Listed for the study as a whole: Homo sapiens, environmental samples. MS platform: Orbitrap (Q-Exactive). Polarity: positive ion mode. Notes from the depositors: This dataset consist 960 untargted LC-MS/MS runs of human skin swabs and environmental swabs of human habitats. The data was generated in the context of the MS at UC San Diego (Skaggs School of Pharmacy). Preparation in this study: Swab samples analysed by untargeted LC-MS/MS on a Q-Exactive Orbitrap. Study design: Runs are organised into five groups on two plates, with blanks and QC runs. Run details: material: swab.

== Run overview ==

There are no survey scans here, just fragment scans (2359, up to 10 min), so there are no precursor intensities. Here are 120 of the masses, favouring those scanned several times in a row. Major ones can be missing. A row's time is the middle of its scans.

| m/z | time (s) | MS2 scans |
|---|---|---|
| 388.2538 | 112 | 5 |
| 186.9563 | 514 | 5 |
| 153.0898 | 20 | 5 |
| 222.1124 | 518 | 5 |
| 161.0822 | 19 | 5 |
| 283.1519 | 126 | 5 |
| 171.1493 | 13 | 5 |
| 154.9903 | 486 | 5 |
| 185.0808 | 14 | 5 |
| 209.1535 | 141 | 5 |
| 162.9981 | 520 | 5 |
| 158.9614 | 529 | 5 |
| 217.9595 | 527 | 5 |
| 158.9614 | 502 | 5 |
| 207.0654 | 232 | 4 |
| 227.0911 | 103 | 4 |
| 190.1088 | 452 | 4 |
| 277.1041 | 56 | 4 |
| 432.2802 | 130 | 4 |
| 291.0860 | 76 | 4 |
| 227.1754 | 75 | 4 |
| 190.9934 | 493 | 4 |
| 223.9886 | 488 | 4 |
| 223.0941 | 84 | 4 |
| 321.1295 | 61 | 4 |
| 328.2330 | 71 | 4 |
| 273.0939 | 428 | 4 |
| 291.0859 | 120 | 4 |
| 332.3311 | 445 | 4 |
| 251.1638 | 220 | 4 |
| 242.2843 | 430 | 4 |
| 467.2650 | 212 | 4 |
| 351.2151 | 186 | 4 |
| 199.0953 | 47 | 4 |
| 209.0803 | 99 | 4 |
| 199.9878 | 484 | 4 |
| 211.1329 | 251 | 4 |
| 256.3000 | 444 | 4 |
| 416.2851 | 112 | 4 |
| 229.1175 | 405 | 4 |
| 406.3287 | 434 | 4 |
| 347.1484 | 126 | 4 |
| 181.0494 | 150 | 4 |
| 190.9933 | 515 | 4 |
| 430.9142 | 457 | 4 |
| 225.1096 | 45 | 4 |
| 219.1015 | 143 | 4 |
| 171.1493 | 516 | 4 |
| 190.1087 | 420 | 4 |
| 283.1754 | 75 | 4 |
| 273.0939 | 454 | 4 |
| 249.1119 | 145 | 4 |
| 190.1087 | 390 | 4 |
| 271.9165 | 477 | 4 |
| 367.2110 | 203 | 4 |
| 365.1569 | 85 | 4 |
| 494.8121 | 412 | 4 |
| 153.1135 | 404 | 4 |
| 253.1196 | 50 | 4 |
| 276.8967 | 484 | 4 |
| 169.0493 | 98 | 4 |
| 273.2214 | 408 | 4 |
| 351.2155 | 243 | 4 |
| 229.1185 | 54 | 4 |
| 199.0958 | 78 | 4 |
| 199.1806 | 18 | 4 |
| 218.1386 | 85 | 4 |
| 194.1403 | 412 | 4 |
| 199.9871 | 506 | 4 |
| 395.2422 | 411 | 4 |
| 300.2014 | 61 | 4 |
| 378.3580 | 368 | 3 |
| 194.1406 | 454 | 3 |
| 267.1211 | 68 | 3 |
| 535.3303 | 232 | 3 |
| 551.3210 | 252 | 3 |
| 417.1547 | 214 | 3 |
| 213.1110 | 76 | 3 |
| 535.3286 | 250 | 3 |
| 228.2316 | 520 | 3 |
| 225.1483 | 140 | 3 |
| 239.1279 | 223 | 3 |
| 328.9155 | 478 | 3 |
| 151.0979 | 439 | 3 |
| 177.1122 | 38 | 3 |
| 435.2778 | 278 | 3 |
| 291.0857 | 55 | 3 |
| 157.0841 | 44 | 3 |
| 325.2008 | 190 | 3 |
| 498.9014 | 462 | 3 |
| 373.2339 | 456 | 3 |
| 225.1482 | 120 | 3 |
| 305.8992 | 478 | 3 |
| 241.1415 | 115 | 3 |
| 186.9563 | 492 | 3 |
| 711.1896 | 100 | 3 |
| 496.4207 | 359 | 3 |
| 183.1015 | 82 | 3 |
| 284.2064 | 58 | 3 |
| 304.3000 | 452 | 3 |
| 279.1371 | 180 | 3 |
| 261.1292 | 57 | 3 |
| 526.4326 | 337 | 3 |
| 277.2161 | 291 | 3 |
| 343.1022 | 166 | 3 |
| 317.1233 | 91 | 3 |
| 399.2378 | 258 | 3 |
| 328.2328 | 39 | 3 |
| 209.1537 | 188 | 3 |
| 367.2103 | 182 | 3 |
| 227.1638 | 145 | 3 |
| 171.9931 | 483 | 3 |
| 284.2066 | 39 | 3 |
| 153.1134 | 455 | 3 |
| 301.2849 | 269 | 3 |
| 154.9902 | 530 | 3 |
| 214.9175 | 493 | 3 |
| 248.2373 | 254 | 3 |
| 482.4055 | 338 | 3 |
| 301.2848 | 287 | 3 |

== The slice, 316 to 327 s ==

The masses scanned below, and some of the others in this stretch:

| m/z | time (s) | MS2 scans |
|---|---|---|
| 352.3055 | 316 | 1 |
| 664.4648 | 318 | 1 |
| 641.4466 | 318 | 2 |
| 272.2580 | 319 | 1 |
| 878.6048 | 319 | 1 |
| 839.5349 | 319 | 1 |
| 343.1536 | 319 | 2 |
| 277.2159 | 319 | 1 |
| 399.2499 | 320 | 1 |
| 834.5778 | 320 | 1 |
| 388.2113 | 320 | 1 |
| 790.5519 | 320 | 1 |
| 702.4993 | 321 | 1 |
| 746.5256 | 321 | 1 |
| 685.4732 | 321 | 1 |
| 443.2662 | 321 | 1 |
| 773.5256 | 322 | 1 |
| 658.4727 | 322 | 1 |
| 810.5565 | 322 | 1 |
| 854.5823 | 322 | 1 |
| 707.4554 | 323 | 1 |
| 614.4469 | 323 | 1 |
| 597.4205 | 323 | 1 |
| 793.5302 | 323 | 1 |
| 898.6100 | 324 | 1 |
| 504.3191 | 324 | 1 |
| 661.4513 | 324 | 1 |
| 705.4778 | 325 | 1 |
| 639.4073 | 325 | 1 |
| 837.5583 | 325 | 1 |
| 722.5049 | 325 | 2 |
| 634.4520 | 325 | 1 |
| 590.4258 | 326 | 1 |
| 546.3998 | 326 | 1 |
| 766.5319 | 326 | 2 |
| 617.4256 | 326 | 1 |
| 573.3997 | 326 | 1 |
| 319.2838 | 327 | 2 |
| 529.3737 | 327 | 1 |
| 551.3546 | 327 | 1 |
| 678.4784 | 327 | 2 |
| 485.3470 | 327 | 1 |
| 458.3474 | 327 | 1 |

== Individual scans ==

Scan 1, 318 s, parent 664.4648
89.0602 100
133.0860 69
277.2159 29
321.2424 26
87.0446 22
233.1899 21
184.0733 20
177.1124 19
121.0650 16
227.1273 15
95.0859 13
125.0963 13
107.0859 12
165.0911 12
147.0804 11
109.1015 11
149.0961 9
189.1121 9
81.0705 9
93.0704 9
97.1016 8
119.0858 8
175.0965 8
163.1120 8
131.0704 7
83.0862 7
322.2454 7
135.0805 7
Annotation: Ion C34H66NO11+, likely [M+NH4]+ of C34H62O11; structure open.
Ranked candidates for C34H62O11 [M+NH4]+: Oxtoxynol-10, CC(C)(C)CC(C)(C)c1ccc(OCCOCCOCCOCCOCCOCCOCCOCCOCCOCCO)cc1 (0.20) | CCCCCCCCc1ccc(OCCOCCOCCOCCOCCOCCOCCOCCOCCOCCO)cc1 (0.19) | none of these (0.61)
Assigned peaks: 81.0705 C6H9+ | 83.0862 C6H11+ | 87.0446 C4H7O2+ | 89.0602 C4H9O2+ | 93.0704 C7H9+ | 95.0859 C7H11+ | 97.1016 C7H13+ | 107.0859 C8H11+ | 109.1015 C8H13+ | 119.0858 C9H11+ | 121.0650 C8H9O+ | 131.0704 C6H11O3+ | 133.0860 C6H13O3+ | 135.0805 C9H11O+ | 147.0804 C10H11O+ | 149.0961 C10H13O+ | 163.1120 C11H15O+ | 165.0911 C10H13O2+ | 175.0965 C8H15O4+ | 177.1124 C8H17O4+ | 189.1121 C9H17O4+ | 227.1273 C12H19O4+ | 233.1899 C16H25O+ | 277.2159 C18H29O2+ | 321.2424 C20H33O3+

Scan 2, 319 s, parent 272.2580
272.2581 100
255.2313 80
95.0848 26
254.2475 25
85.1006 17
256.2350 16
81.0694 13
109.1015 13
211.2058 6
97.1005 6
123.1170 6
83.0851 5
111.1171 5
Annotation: Tentatively Myristoyl Ethanolamide, CCCCCCCCCCCCCC(=O)NCCO or a related isomer (C16H33NO2, [M+H]+). Likely class: Organonitrogen compounds.
Assigned peaks: 81.0694 C6H9+ | 83.0851 C6H11+ | 85.1006 C6H13+ | 95.0848 C7H11+ | 97.1005 C7H13+ | 109.1015 C8H13+ | 111.1171 C8H15+ | 123.1170 C9H15+ | 211.2058 C14H27O+ (C2H7NO lost) | 254.2475 C16H32NO+ (H2O lost) | 255.2313 C16H31O2+ (NH3 lost) | 272.2581 C16H34NO2+ precursor

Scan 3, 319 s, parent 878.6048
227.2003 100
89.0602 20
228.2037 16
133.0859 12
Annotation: Likely CCCCCCCCCCCC(=O)OCCOCCOCCOCCOCCOCCOCCOCCOCCOCCOCCOCCOCCOCCOCCO or a close isomer (C42H84O17, [M+NH4]+). Likely class: Fatty Acyls.
Assigned peaks: 89.0602 C4H9O2+ | 133.0859 C6H13O3+ | 227.2003 C14H27O2+

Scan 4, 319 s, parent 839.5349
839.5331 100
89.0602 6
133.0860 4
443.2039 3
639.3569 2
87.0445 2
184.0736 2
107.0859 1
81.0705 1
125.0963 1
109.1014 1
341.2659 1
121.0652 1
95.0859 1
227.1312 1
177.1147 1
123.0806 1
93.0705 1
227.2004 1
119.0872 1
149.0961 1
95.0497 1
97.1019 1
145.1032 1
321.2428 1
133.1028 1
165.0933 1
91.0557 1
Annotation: Ion formula probably C40H80NaO16+. This ion alone may not settle the call.
Assigned peaks: 81.0705 C6H9+ | 87.0445 C4H7O2+ | 89.0602 C4H9O2+ | 93.0705 C7H9+ | 95.0497 C6H7O+ | 95.0859 C7H11+ | 97.1019 C7H13+ | 107.0859 C8H11+ | 109.1014 C8H13+ | 121.0652 C8H9O+ | 133.0860 C6H13O3+ | 149.0961 C10H13O+ | 227.2004 C14H27O2+ | 321.2428 C20H33O3+ | 341.2659 C18H38NaO4+ | 639.3569 C28H56NaO14+ | 839.5331 C40H80NaO16+ precursor

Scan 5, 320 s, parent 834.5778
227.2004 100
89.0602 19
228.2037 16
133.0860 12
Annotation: Likely CCCCCCCCCCCC(=O)OCCOCCOCCOCCOCCOCCOCCOCCOCCOCCOCCOCCOCCOCCO or a close isomer (C40H80O16, [M+NH4]+). Likely class: Fatty Acyls.
Assigned peaks: 89.0602 C4H9O2+ | 133.0860 C6H13O3+ | 227.2004 C14H27O2+

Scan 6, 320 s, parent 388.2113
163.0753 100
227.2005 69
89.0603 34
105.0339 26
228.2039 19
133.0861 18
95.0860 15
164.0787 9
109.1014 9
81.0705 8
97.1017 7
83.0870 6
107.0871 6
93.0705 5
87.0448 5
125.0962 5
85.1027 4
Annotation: Ion formula probably C22H30NO5+.
Assigned peaks: 81.0705 C6H9+ | 87.0448 C4H7O2+ | 93.0705 C7H9+ | 95.0860 C7H11+ | 97.1017 C7H13+ | 105.0339 C7H5O+ | 109.1014 C8H13+ | 163.0753 C10H11O2+

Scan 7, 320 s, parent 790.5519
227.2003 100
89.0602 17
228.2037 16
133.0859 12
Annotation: Likely CCCCCCCCCCCC(=O)OCCOCCOCCOCCOCCOCCOCCOCCOCCOCCOCCOCCOCCO or a close isomer (C38H76O15, [M+NH4]+). Likely class: Fatty Acyls.
Assigned peaks: 89.0602 C4H9O2+ | 133.0859 C6H13O3+ | 227.2003 C14H27O2+

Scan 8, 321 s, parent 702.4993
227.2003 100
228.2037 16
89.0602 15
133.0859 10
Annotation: Likely CCCCCCCCCCCC(=O)OCCOCCOCCOCCOCCOCCOCCOCCOCCOCCOCCO or a close isomer (C34H68O13, [M+NH4]+). Likely class: Fatty Acyls.
Assigned peaks: 89.0602 C4H9O2+ | 133.0859 C6H13O3+ | 227.2003 C14H27O2+

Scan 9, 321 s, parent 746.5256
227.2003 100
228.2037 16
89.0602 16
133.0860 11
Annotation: Likely CCCCCCCCCCCC(=O)OCCOCCOCCOCCOCCOCCOCCOCCOCCOCCOCCOCCO or a close isomer (C36H72O14, [M+NH4]+). Likely class: Fatty Acyls.
Assigned peaks: 89.0602 C4H9O2+ | 133.0860 C6H13O3+ | 227.2003 C14H27O2+

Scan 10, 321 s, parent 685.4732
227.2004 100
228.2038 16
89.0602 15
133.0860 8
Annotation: Comes out with scan 8, and together they fit one molecule, C34H68O13, as [M+NH4]+ there and [M+H]+ here. Likely CCCCCCCCCCCC(=O)OCCOCCOCCOCCOCCOCCOCCOCCOCCOCCOCCO or a close isomer (C34H68O13, [M+H]+). Likely class: Fatty Acyls.
Assigned peaks: 89.0602 C4H9O2+ | 133.0860 C6H13O3+ | 227.2004 C14H27O2+

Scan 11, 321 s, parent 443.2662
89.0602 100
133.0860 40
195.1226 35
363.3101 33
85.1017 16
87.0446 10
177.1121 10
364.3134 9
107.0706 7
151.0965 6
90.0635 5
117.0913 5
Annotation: Likely CCCCCCCCCCCCOCCOCCOCCOCCOS(=O)(=O)O or a close isomer (C20H42O8S, [M+H]+). Likely class: Organic sulfuric acids and derivatives.
Assigned peaks: 85.1017 C6H13+ | 87.0446 C4H7O2+ | 89.0602 C4H9O2+ | 107.0706 C4H11O3+ | 117.0913 C6H13O2+ | 133.0860 C6H13O3+ | 151.0965 C6H15O4+ | 177.1121 C8H17O4+ | 195.1226 C8H19O5+ | 363.3101 C20H43O5+ (SO3 lost)

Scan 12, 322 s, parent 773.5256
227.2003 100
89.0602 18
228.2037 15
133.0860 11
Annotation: Appears at about the same time as scan 7, and the two masses fit one molecule, C38H76O15, as [M+NH4]+ there and [M+H]+ here. Likely CCCCCCCCCCCC(=O)OCCOCCOCCOCCOCCOCCOCCOCCOCCOCCOCCOCCOCCO or a close isomer (C38H76O15, [M+H]+). Likely class: Fatty Acyls.
Assigned peaks: 89.0602 C4H9O2+ | 133.0860 C6H13O3+ | 227.2003 C14H27O2+

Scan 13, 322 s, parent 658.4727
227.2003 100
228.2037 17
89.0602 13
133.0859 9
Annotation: Tentatively CCCCCCCCCCCC(=O)OCCOCCOCCOCCOCCOCCOCCOCCOCCOCCO or a related isomer (C32H64O12, [M+NH4]+). Likely class: Fatty Acyls.
Assigned peaks: 89.0602 C4H9O2+ | 133.0859 C6H13O3+ | 227.2003 C14H27O2+

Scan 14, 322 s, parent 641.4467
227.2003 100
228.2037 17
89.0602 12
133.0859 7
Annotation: Comes out with scan 13, and together they fit one molecule, C32H64O12, as [M+NH4]+ there and [M+H]+ here. Likely CCCCCCCCCCCC(=O)OCCOCCOCCOCCOCCOCCOCCOCCOCCOCCO or a close isomer (C32H64O12, [M+H]+). Likely class: Fatty Acyls.
Assigned peaks: 89.0602 C4H9O2+ | 133.0859 C6H13O3+ | 227.2003 C14H27O2+

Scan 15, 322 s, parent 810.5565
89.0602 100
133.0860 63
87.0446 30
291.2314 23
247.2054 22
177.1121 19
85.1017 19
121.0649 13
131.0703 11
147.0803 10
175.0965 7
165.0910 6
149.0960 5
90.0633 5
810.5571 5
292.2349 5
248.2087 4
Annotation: Tentatively CCCCCCCCCc1ccc(OCCOCCOCCOCCOCCOCCOCCOCCOCCOCCOCCOCCOCCO)cc1 or a related isomer (C41H76O14, [M+NH4]+). Likely class: Phenol ethers.
Ranked candidates for C41H76O14 [M+NH4]+: CCCCCCCCCc1ccc(OCCOCCOCCOCCOCCOCCOCCOCCOCCOCCOCCOCCOCCO)cc1 (0.23) | CCCCCCC(C)(C)c1ccc(OCCOCCOCCOCCOCCOCCOCCOCCOCCOCCOCCOCCOCCO)cc1 (0.05) | CCC(C)CCC(CC)c1ccc(OCCOCCOCCOCCOCCOCCOCCOCCOCCOCCOCCOCCOCCO)cc1 (0.05) | CCCCCC(C)(CC)c1ccc(OCCOCCOCCOCCOCCOCCOCCOCCOCCOCCOCCOCCOCCO)cc1 (0.03) | none of these (0.64)
Assigned peaks: 85.1017 C6H13+ | 87.0446 C4H7O2+ | 89.0602 C4H9O2+ | 121.0649 C8H9O+ | 131.0703 C6H11O3+ | 133.0860 C6H13O3+ | 147.0803 C10H11O+ | 149.0960 C10H13O+ | 165.0910 C10H13O2+ | 175.0965 C8H15O4+ | 177.1121 C8H17O4+ | 247.2054 C17H27O+ | 291.2314 C19H31O2+ | 810.5571 C41H80NO14+ precursor

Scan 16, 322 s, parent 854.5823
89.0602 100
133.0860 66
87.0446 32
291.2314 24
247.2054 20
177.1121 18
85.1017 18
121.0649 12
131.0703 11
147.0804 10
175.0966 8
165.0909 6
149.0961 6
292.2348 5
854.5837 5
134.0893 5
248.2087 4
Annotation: Tentatively CCCCCCCCCc1ccc(OCCOCCOCCOCCOCCOCCOCCOCCOCCOCCOCCOCCOCCOCCO)cc1 or a related isomer (C43H80O15, [M+NH4]+). Likely class: Phenol ethers.
Ranked candidates for C43H80O15 [M+NH4]+: CCCCCCCCCc1ccc(OCCOCCOCCOCCOCCOCCOCCOCCOCCOCCOCCOCCOCCOCCO)cc1 (0.33) | CCC(C)CCC(CC)c1ccc(OCCOCCOCCOCCOCCOCCOCCOCCOCCOCCOCCOCCOCCOCCO)cc1 (0.06) | CCCCCCC(C)(C)c1ccc(OCCOCCOCCOCCOCCOCCOCCOCCOCCOCCOCCOCCOCCOCCO)cc1 (0.04) | none of these (0.57)
Assigned peaks: 85.1017 C6H13+ | 87.0446 C4H7O2+ | 89.0602 C4H9O2+ | 121.0649 C8H9O+ | 131.0703 C6H11O3+ | 133.0860 C6H13O3+ | 147.0804 C10H11O+ | 149.0961 C10H13O+ | 165.0909 C10H13O2+ | 175.0966 C8H15O4+ | 177.1121 C8H17O4+ | 247.2054 C17H27O+ | 291.2314 C19H31O2+ | 854.5837 C43H84NO15+ precursor

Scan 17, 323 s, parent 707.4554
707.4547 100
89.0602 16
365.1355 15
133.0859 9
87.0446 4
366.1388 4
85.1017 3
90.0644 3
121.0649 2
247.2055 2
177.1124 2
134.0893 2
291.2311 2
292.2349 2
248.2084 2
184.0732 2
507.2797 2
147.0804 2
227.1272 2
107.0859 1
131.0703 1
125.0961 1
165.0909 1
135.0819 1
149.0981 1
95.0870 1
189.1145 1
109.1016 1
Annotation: Appears at about the same time as scan 8, and the two masses fit one molecule, C34H68O13, as [M+NH4]+ there and [M+Na]+ here. Tentatively CCCCCCCCCCCC(=O)OCCOCCOCCOCCOCCOCCOCCOCCOCCOCCOCCO or a related isomer (C34H68O13, [M+Na]+). This ion alone may not settle the call.
Assigned peaks: 85.1017 C6H13+ | 87.0446 C4H7O2+ | 89.0602 C4H9O2+ | 107.0859 C8H11+ | 109.1016 C8H13+ | 121.0649 C8H9O+ | 131.0703 C6H11O3+ | 133.0859 C6H13O3+ | 147.0804 C10H11O+ | 165.0909 C10H13O2+ | 177.1124 C8H17O4+ | 227.1272 C12H19O4+ | 247.2055 C17H27O+ | 291.2311 C19H31O2+ | 707.4547 C34H68NaO13+ precursor

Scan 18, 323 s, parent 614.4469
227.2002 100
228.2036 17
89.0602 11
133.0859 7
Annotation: Tentatively CCCCCCCCCCCC(=O)OCCOCCOCCOCCOCCOCCOCCOCCOCCO or a related isomer (C30H60O11, [M+NH4]+). Likely class: Fatty Acyls.
Assigned peaks: 89.0602 C4H9O2+ | 133.0859 C6H13O3+ | 227.2002 C14H27O2+

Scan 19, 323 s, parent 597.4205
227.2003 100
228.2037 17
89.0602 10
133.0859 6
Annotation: Appears at about the same time as scan 18, and the two masses fit one molecule, C30H60O11, as [M+NH4]+ there and [M+H]+ here. Likely CCCCCCCCCCCC(=O)OCCOCCOCCOCCOCCOCCOCCOCCOCCO or a close isomer (C30H60O11, [M+H]+). Likely class: Fatty Acyls.
Assigned peaks: 89.0602 C4H9O2+ | 133.0859 C6H13O3+ | 227.2003 C14H27O2+

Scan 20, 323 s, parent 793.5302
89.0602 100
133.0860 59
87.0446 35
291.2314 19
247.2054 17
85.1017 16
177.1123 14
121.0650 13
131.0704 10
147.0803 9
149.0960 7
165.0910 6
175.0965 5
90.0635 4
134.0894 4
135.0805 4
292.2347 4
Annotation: Appears at about the same time as scan 15, and the two masses fit one molecule, C41H76O14, as [M+NH4]+ there and [M+H]+ here. Tentatively CCCCCCCCCc1ccc(OCCOCCOCCOCCOCCOCCOCCOCCOCCOCCOCCOCCOCCO)cc1 or a related isomer (C41H76O14, [M+H]+). Likely class: Phenol ethers.
Ranked candidates for C41H76O14 [M+H]+: CCCCCCCCCc1ccc(OCCOCCOCCOCCOCCOCCOCCOCCOCCOCCOCCOCCOCCO)cc1 (0.31) | CCC(C)CCC(CC)c1ccc(OCCOCCOCCOCCOCCOCCOCCOCCOCCOCCOCCOCCOCCO)cc1 (0.05) | CCCCCCC(C)(C)c1ccc(OCCOCCOCCOCCOCCOCCOCCOCCOCCOCCOCCOCCOCCO)cc1 (0.03) | none of these (0.61)
Assigned peaks: 85.1017 C6H13+ | 87.0446 C4H7O2+ | 89.0602 C4H9O2+ | 121.0650 C8H9O+ | 131.0704 C6H11O3+ | 133.0860 C6H13O3+ | 135.0805 C9H11O+ | 147.0803 C10H11O+ | 149.0960 C10H13O+ | 165.0910 C10H13O2+ | 175.0965 C8H15O4+ | 177.1123 C8H17O4+ | 247.2054 C17H27O+ | 291.2314 C19H31O2+

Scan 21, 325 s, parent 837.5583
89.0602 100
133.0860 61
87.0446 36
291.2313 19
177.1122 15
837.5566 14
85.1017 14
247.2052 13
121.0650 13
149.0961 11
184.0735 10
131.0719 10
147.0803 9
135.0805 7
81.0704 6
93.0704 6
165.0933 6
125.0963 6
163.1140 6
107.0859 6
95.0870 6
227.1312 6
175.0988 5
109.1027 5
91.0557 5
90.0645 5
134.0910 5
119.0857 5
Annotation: Comes out with scan 16, and the two masses fit one molecule, C43H80O15, as [M+NH4]+ there and [M+H]+ here. Tentatively CCCCCCCCCc1ccc(OCCOCCOCCOCCOCCOCCOCCOCCOCCOCCOCCOCCOCCOCCO)cc1 or a related isomer (C43H80O15, [M+H]+). Likely class: Phenol ethers.
Ranked candidates for C43H80O15 [M+H]+: CCCCCCCCCc1ccc(OCCOCCOCCOCCOCCOCCOCCOCCOCCOCCOCCOCCOCCOCCO)cc1 (0.42) | CCC(C)CCC(CC)c1ccc(OCCOCCOCCOCCOCCOCCOCCOCCOCCOCCOCCOCCOCCOCCO)cc1 (0.03) | none of these (0.55)
Assigned peaks: 81.0704 C6H9+ | 85.1017 C6H13+ | 87.0446 C4H7O2+ | 89.0602 C4H9O2+ | 93.0704 C7H9+ | 107.0859 C8H11+ | 119.0857 C9H11+ | 121.0650 C8H9O+ | 133.0860 C6H13O3+ | 135.0805 C9H11O+ | 147.0803 C10H11O+ | 149.0961 C10H13O+ | 177.1122 C8H17O4+ | 247.2052 C17H27O+ | 291.2313 C19H31O2+ | 837.5566 C43H81O15+ precursor

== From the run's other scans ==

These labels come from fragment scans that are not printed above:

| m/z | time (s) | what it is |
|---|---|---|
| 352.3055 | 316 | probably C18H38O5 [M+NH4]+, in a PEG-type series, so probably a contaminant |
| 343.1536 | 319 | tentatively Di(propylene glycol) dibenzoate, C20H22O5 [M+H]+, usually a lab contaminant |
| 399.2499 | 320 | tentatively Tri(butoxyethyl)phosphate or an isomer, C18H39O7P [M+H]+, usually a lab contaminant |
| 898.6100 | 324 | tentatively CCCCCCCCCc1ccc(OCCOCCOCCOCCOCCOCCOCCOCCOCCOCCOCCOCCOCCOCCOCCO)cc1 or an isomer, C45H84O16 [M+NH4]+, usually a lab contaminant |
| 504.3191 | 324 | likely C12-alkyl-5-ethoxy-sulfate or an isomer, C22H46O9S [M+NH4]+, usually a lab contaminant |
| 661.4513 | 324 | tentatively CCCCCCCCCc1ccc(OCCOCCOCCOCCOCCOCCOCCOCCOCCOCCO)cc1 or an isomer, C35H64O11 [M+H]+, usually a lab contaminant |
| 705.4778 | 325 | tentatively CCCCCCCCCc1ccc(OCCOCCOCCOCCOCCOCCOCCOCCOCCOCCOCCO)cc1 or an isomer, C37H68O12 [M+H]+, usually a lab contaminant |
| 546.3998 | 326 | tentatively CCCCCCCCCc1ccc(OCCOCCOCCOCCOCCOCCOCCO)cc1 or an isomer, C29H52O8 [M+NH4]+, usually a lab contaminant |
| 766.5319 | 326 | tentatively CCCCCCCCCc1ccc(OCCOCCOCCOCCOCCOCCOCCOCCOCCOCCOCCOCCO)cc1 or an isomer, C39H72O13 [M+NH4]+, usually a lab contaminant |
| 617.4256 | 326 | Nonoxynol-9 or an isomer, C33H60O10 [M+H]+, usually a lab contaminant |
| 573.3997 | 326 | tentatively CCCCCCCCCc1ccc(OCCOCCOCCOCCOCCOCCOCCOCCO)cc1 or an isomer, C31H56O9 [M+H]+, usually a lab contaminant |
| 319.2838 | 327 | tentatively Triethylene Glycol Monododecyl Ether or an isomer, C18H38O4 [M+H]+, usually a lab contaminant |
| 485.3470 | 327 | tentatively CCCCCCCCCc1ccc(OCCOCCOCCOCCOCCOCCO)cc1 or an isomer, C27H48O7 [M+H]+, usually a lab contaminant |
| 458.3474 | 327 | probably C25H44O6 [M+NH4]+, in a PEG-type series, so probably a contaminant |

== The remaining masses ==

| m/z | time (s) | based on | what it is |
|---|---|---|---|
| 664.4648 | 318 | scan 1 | probably C34H62O11 [M+NH4]+ |
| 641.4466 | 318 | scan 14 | likely CCCCCCCCCCCC(=O)OCCOCCOCCOCCOCCOCCOCCOCCOCCOCCO or an isomer, C32H64O12 [M+H]+, usually a lab contaminant |
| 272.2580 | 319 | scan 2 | tentatively Myristoyl Ethanolamide or an isomer, C16H33NO2 [M+H]+ |
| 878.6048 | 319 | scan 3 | likely CCCCCCCCCCCC(=O)OCCOCCOCCOCCOCCOCCOCCOCCOCCOCCOCCOCCOCCOCCOCCO or an isomer, C42H84O17 [M+NH4]+, usually a lab contaminant |
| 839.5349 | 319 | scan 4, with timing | probably [M+Na]+ of the molecule that gives 834.5778 (C40H80O16), usually a lab contaminant |
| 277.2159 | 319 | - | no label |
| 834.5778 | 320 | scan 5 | likely CCCCCCCCCCCC(=O)OCCOCCOCCOCCOCCOCCOCCOCCOCCOCCOCCOCCOCCOCCO or an isomer, C40H80O16 [M+NH4]+, usually a lab contaminant |
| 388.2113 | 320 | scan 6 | tentatively C22H30NO5+ |
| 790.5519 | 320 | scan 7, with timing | probably [M+NH4]+ of the molecule that gives 773.5256 (C38H76O15), usually a lab contaminant |
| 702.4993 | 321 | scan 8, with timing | probably [M+NH4]+ of the molecule that gives 685.4732 (C34H68O13), usually a lab contaminant |
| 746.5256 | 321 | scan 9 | likely CCCCCCCCCCCC(=O)OCCOCCOCCOCCOCCOCCOCCOCCOCCOCCOCCOCCO or an isomer, C36H72O14 [M+NH4]+, usually a lab contaminant |
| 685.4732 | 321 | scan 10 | likely CCCCCCCCCCCC(=O)OCCOCCOCCOCCOCCOCCOCCOCCOCCOCCOCCO or an isomer, C34H68O13 [M+H]+, usually a lab contaminant |
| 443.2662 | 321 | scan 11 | likely CCCCCCCCCCCCOCCOCCOCCOCCOS(=O)(=O)O or an isomer, C20H42O8S [M+H]+, usually a lab contaminant |
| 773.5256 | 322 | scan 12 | likely CCCCCCCCCCCC(=O)OCCOCCOCCOCCOCCOCCOCCOCCOCCOCCOCCOCCOCCO or an isomer, C38H76O15 [M+H]+, usually a lab contaminant |
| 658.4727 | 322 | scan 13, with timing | probably [M+NH4]+ of the molecule that gives 641.4466 (C32H64O12), usually a lab contaminant |
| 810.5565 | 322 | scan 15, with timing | probably [M+NH4]+ of the molecule that gives 793.5302 (C41H76O14), usually a lab contaminant |
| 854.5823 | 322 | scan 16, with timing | probably [M+NH4]+ of the molecule that gives 837.5583 (C43H80O15), usually a lab contaminant |
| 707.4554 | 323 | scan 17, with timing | probably [M+Na]+ of the molecule that gives 685.4732 (C34H68O13), usually a lab contaminant |
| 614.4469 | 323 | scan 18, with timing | probably [M+NH4]+ of the molecule that gives 597.4205 (likely CCCCCCCCCCCC(=O)OCCOCCOCCOCCOCCOCCOCCOCCOCCO or an isomer), usually a lab contaminant |
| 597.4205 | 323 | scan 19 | likely CCCCCCCCCCCC(=O)OCCOCCOCCOCCOCCOCCOCCOCCOCCO or an isomer, C30H60O11 [M+H]+, usually a lab contaminant |
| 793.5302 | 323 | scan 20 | tentatively CCCCCCCCCc1ccc(OCCOCCOCCOCCOCCOCCOCCOCCOCCOCCOCCOCCOCCO)cc1 or an isomer, C41H76O14 [M+H]+, usually a lab contaminant |
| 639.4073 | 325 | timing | probably [M+Na]+ of the molecule that gives 617.4256 (Nonoxynol-9 or an isomer), usually a lab contaminant |
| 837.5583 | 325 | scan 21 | tentatively CCCCCCCCCc1ccc(OCCOCCOCCOCCOCCOCCOCCOCCOCCOCCOCCOCCOCCOCCO)cc1 or an isomer, C43H80O15 [M+H]+, usually a lab contaminant |
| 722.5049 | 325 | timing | probably [M+NH4]+ of the molecule that gives 705.4778 (C37H68O12), usually a lab contaminant |
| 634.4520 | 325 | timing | probably [M+NH4]+ of the molecule that gives 617.4256 (Nonoxynol-9 or an isomer), usually a lab contaminant |
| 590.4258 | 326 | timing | probably [M+NH4]+ of the molecule that gives 573.3997 (tentatively CCCCCCCCCc1ccc(OCCOCCOCCOCCOCCOCCOCCOCCO)cc1 or an isomer), usually a lab contaminant |
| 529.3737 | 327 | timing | probably [M+H]+ of the molecule that gives 546.3998 (tentatively CCCCCCCCCc1ccc(OCCOCCOCCOCCOCCOCCOCCO)cc1 or an isomer), usually a lab contaminant |
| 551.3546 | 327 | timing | probably [M+Na]+ of the molecule that gives 546.3998 (tentatively CCCCCCCCCc1ccc(OCCOCCOCCOCCOCCOCCOCCO)cc1 or an isomer), usually a lab contaminant |
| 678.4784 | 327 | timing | probably [M+NH4]+ of the molecule that gives 661.4513 (C35H64O11), usually a lab contaminant |

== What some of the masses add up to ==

- At 318 s, 2 masses probably come from one molecule, likely CCCCCCCCCCCC(=O)OCCOCCOCCOCCOCCOCCOCCOCCOCCOCCO or an isomer (C32H64O12), usually a lab contaminant: 641.4466 [M+H]+ and 658.4727 [M+NH4]+.
- At 320 s, 2 masses probably come from one molecule, likely CCCCCCCCCCCC(=O)OCCOCCOCCOCCOCCOCCOCCOCCOCCOCCOCCOCCOCCOCCO or an isomer (C40H80O16), usually a lab contaminant: 834.5778 [M+NH4]+ and 839.5349 [M+Na]+.
- At 321 s, 3 masses probably come from one molecule, likely CCCCCCCCCCCC(=O)OCCOCCOCCOCCOCCOCCOCCOCCOCCOCCOCCO or an isomer (C34H68O13), usually a lab contaminant: 685.4732 [M+H]+, 707.4554 [M+Na]+ and 702.4993 [M+NH4]+.
- At 322 s, 2 masses probably come from one molecule, likely CCCCCCCCCCCC(=O)OCCOCCOCCOCCOCCOCCOCCOCCOCCOCCOCCOCCOCCO or an isomer (C38H76O15), usually a lab contaminant: 773.5256 [M+H]+ and 790.5519 [M+NH4]+.
- At 323 s, 2 masses probably come from one molecule, likely CCCCCCCCCCCC(=O)OCCOCCOCCOCCOCCOCCOCCOCCOCCO or an isomer (C30H60O11), usually a lab contaminant: 597.4205 [M+H]+ and 614.4469 [M+NH4]+.
- At 323 s, 2 masses probably come from one molecule, tentatively CCCCCCCCCc1ccc(OCCOCCOCCOCCOCCOCCOCCOCCOCCOCCOCCOCCOCCO)cc1 or an isomer (C41H76O14), usually a lab contaminant: 793.5302 [M+H]+ and 810.5565 [M+NH4]+.
- At 324 s, 2 masses probably come from one molecule, tentatively CCCCCCCCCc1ccc(OCCOCCOCCOCCOCCOCCOCCOCCOCCOCCO)cc1 or an isomer (C35H64O11), usually a lab contaminant: 661.4513 [M+H]+ and 678.4784 [M+NH4]+.
- At 325 s, 2 masses probably come from one molecule, tentatively CCCCCCCCCc1ccc(OCCOCCOCCOCCOCCOCCOCCOCCOCCOCCOCCO)cc1 or an isomer (C37H68O12), usually a lab contaminant: 705.4778 [M+H]+ and 722.5049 [M+NH4]+.
- At 325 s, 2 masses probably come from one molecule, tentatively CCCCCCCCCc1ccc(OCCOCCOCCOCCOCCOCCOCCOCCOCCOCCOCCOCCOCCOCCO)cc1 or an isomer (C43H80O15), usually a lab contaminant: 837.5583 [M+H]+ and 854.5823 [M+NH4]+.
- At 326 s, 3 masses probably come from one molecule, tentatively CCCCCCCCCc1ccc(OCCOCCOCCOCCOCCOCCOCCO)cc1 or an isomer (C29H52O8), usually a lab contaminant: 546.3998 [M+NH4]+, 529.3737 [M+H]+ and 551.3546 [M+Na]+.
- At 326 s, 3 masses probably come from one molecule, Nonoxynol-9 or an isomer (C33H60O10), usually a lab contaminant: 617.4256 [M+H]+, 639.4073 [M+Na]+ and 634.4520 [M+NH4]+.
- At 326 s, 2 masses probably come from one molecule, tentatively CCCCCCCCCc1ccc(OCCOCCOCCOCCOCCOCCOCCOCCO)cc1 or an isomer (C31H56O9), usually a lab contaminant: 573.3997 [M+H]+ and 590.4258 [M+NH4]+.